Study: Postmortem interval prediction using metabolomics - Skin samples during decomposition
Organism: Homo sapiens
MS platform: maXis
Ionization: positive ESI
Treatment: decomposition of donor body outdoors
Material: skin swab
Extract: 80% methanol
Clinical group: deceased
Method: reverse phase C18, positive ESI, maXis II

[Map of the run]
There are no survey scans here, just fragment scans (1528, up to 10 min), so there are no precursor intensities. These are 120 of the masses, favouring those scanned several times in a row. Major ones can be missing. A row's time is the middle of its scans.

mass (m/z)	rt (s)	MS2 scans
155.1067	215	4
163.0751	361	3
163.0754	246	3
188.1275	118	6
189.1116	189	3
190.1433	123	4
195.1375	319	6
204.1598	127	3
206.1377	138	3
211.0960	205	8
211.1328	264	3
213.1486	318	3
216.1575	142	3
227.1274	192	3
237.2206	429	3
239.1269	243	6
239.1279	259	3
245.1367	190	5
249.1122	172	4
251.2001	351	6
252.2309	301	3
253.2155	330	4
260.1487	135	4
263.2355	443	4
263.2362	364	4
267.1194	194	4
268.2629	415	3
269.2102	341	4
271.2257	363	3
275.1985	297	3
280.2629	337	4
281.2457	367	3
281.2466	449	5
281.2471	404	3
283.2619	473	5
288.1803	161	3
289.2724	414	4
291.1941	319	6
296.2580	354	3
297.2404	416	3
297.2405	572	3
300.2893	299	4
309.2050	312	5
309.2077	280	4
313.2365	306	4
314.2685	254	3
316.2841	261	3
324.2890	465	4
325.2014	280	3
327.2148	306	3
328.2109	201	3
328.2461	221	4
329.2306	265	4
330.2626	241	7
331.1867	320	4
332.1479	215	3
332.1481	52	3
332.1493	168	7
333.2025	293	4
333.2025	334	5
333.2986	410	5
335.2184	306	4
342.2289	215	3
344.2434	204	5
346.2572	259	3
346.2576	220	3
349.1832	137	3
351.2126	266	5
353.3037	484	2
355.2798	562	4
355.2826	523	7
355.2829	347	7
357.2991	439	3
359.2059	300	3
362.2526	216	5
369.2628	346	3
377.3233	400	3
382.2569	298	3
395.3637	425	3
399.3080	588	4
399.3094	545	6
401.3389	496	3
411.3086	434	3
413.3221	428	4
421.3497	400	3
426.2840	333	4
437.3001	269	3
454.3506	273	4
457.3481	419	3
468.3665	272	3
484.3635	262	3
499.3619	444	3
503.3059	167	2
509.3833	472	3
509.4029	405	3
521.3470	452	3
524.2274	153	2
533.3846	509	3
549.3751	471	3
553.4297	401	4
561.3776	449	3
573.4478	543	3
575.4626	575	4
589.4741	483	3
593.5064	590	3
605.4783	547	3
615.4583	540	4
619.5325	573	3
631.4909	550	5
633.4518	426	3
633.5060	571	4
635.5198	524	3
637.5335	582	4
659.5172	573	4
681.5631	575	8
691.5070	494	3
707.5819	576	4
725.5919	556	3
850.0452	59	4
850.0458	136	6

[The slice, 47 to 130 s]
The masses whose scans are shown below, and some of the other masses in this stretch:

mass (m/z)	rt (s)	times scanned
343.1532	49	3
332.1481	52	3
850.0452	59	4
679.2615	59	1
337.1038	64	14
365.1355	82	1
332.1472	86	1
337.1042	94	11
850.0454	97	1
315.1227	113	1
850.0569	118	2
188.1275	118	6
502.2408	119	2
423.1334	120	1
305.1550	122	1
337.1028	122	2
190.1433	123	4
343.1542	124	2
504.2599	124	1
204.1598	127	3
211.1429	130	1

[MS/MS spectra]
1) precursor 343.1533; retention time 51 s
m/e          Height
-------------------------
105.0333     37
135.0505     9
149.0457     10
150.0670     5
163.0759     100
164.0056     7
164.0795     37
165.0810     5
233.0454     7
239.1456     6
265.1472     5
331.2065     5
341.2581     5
Tentatively Di(propylene glycol) dibenzoate, CC(COCC(C)OC(=O)c1ccccc1)OC(=O)c1ccccc1 (C20H22O5, [M+H]+). Likely class: Benzene and substituted derivatives.
Chance of each structure for C20H22O5 [M+H]+: 0.59 Di(propylene glycol) dibenzoate, CC(COCC(C)OC(=O)c1ccccc1)OC(=O)c1ccccc1; 0.11 2-(2-benzoyloxypropoxy)propyl benzoate, CC(COC(=O)c1ccccc1)OCC(C)OC(=O)c1ccccc1; 0.10 3-(3-benzoyloxypropoxy)propyl benzoate, O=C(OCCCOCCCOC(=O)c1ccccc1)c1ccccc1; 0.09 2-(1-benzoyloxypropan-2-yloxy)propyl benzoate, CC(COC(=O)c1ccccc1)OC(C)COC(=O)c1ccccc1; 0.11 not listed

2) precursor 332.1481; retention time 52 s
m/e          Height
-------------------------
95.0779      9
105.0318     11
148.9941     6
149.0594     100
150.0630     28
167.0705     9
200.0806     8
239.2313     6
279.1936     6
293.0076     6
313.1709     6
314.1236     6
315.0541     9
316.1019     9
Ion C18H22NO5+, likely [M+NH4]+ of C18H18O5; structure open. This scan alone may not settle the call.
Chance of each structure for C18H18O5 [M+NH4]+: 0.32 Diethylene glycol dibenzoate, O=C(OCCOCCOC(=O)c1ccccc1)c1ccccc1; 0.68 not listed

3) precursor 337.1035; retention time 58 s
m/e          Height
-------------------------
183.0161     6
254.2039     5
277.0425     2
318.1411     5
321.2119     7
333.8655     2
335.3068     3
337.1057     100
Best ion formula, uncertain: C18H18NaO5+. This scan alone may not settle the call.

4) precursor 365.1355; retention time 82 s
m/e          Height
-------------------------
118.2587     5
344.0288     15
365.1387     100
Best ion formula, uncertain: C20H22NaO5+. This scan alone may not settle the call.

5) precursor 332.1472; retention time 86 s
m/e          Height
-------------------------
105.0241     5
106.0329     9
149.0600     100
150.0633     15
Best ion formula, uncertain: C18H22NO5+.

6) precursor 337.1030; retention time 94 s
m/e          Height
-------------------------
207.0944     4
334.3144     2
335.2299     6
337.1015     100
Best ion formula, uncertain: C18H18NaO5+. Another ion of the same compound would help confirm this.

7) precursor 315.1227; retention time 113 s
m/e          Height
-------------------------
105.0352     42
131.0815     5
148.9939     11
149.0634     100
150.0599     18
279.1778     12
The ion is C18H19O5+. This scan alone may not settle the call. Much of the strong signal is not assigned to this ion.

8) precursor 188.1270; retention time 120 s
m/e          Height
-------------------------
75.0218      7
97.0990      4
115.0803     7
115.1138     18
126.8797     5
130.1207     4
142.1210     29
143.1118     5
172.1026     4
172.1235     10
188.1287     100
Neutral losses: CH2O2 to 142.1210. The ion is C9H18NO3+. This scan alone may not settle the call.

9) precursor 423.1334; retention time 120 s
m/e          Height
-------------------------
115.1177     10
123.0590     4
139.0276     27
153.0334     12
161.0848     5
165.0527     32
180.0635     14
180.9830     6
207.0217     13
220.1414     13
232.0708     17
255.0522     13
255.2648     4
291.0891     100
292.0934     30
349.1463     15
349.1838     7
Neutral losses: C5H8O4 to 291.0891. Formula candidates: C18H23N4O6S+, score 0.09. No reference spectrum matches.

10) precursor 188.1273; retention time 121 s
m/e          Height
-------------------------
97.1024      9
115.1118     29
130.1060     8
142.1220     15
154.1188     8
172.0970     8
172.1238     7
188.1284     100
Neutral losses: CH2O2 to 142.1220. Ion C9H18NO3+, likely [M+H]+ of C9H17NO3; structure open.
Chance of each structure for C9H17NO3 [M+H]+: 0.15 2-amino-4-oxononanoic acid, CCCCCC(=O)CC(N)C(=O)O; 0.05 2-Amino-8-oxononanoic acid, CC(=O)CCCCCC(N)C(=O)O; 0.04 2-carbamoyl-3-methyl-2-propan-2-ylbutanoic acid, CC(C)C(C(N)=O)(C(=O)O)C(C)C; 0.76 not listed

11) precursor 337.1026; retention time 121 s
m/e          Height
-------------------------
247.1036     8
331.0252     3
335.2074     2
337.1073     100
Best ion formula, uncertain: C18H18NaO5+. This scan alone may not settle the call.

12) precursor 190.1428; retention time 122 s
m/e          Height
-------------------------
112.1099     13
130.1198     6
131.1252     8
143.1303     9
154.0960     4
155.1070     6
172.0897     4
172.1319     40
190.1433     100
Neutral losses: H2O to 172.1319, H2O + NH3 to 155.1070. Ion C9H20NO3+, likely [M+H]+ of C9H19NO3; structure open. This scan alone may not settle the call.
Chance of each structure for C9H19NO3 [M+H]+: 0.11 CCCCCC(O)C(N)CC(=O)O (in silico); 0.89 not listed

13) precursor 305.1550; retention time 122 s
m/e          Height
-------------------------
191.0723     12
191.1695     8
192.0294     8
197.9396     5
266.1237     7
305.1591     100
Best ion formula, uncertain: C12H26NaO7+. Another ion of the same compound would help confirm this.

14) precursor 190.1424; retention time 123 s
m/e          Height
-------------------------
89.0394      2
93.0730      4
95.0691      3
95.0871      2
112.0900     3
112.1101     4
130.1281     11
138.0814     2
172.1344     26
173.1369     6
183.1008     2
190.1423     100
Ion C9H20NO3+, likely [M+H]+ of C9H19NO3; structure open. Likely class: Carboxylic acids and derivatives. This scan alone may not settle the call.

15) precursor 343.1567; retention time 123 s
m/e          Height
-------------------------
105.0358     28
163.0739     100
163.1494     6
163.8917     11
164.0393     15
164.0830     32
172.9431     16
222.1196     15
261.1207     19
[M+H]+ of C20H22O5, probably Di(propylene glycol) dibenzoate, CC(COCC(C)OC(=O)c1ccccc1)OC(=O)c1ccccc1. This scan alone may not settle the call.
Chance of each structure for C20H22O5 [M+H]+: 0.71 Di(propylene glycol) dibenzoate, CC(COCC(C)OC(=O)c1ccccc1)OC(=O)c1ccccc1; 0.06 3-(3-benzoyloxypropoxy)propyl benzoate, O=C(OCCCOCCCOC(=O)c1ccccc1)c1ccccc1; 0.04 2-(2-benzoyloxypropoxy)propyl benzoate, CC(COC(=O)c1ccccc1)OCC(C)OC(=O)c1ccccc1; 0.19 not listed

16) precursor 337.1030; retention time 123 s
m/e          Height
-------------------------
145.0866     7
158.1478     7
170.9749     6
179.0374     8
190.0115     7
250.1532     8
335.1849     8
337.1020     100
Best ion formula, uncertain: C18H18NaO5+. This scan alone may not settle the call.

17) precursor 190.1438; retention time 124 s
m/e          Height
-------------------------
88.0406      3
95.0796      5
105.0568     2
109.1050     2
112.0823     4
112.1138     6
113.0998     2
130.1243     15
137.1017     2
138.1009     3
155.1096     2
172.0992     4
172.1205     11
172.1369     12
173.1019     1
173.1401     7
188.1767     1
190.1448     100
Neutral losses: C2H4O2 to 130.1243. The ion is C9H20NO3+. This scan alone may not settle the call.

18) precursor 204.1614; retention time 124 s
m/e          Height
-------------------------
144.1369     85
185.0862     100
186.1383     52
Best ion formula, uncertain: C10H22NO3+. This scan alone may not settle the call.

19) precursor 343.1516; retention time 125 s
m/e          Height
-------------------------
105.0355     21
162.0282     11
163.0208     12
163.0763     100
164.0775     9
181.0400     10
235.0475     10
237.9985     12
Tentatively Di(propylene glycol) dibenzoate, CC(COCC(C)OC(=O)c1ccccc1)OC(=O)c1ccccc1 (C20H22O5, [M+H]+). This scan alone may not settle the call.
Chance of each structure for C20H22O5 [M+H]+: 0.59 Di(propylene glycol) dibenzoate, CC(COCC(C)OC(=O)c1ccccc1)OC(=O)c1ccccc1; 0.07 2-(2-benzoyloxypropoxy)propyl benzoate, CC(COC(=O)c1ccccc1)OCC(C)OC(=O)c1ccccc1; 0.05 3-(3-benzoyloxypropoxy)propyl benzoate, O=C(OCCCOCCCOC(=O)c1ccccc1)c1ccccc1; 0.29 not listed

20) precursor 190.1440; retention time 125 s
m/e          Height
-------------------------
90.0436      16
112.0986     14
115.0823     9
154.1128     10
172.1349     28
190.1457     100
Neutral losses: H2O to 172.1349, C6H6 to 112.0986. Best ion formula, uncertain: C9H20NO3+.

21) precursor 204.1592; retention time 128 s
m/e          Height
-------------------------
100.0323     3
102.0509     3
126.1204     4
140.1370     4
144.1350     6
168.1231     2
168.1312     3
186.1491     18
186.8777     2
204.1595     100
Neutral losses: H2O to 186.1491. The ion is C10H22NO3+. This scan alone may not settle the call.

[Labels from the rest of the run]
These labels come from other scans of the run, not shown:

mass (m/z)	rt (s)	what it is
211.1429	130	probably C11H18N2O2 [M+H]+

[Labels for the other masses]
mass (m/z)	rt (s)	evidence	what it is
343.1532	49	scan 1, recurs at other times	tentatively Di(propylene glycol) dibenzoate, C20H22O5 [M+H]+, usually a lab contaminant (perhaps background, or a peak's tail)
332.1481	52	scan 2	probably C18H18O5 [M+NH4]+
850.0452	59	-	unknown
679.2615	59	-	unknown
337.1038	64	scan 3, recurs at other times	tentatively C18H18NaO5+ (perhaps background, or a peak's tail)
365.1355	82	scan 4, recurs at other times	tentatively C20H22NaO5+ (perhaps background, or a peak's tail)
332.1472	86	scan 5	tentatively C18H22NO5+
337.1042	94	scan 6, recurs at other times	tentatively C18H18NaO5+ (perhaps background, or a peak's tail)
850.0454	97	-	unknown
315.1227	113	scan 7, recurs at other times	probably C18H19O5+ (the spectrum may be mixed) (perhaps background, or a peak's tail)
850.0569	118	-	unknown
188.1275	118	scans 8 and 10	probably C9H17NO3 [M+H]+
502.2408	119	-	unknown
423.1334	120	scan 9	unknown
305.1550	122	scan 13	tentatively C12H26NaO7+, in a PEG-type series, so probably a contaminant
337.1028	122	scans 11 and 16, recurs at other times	tentatively C18H18NaO5+ (perhaps background, or a peak's tail)
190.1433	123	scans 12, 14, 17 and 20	probably C9H19NO3 [M+H]+
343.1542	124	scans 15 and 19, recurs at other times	likely Di(propylene glycol) dibenzoate, C20H22O5 [M+H]+, usually a lab contaminant (perhaps background, or a peak's tail)
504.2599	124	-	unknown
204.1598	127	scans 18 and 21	tentatively C10H22NO3+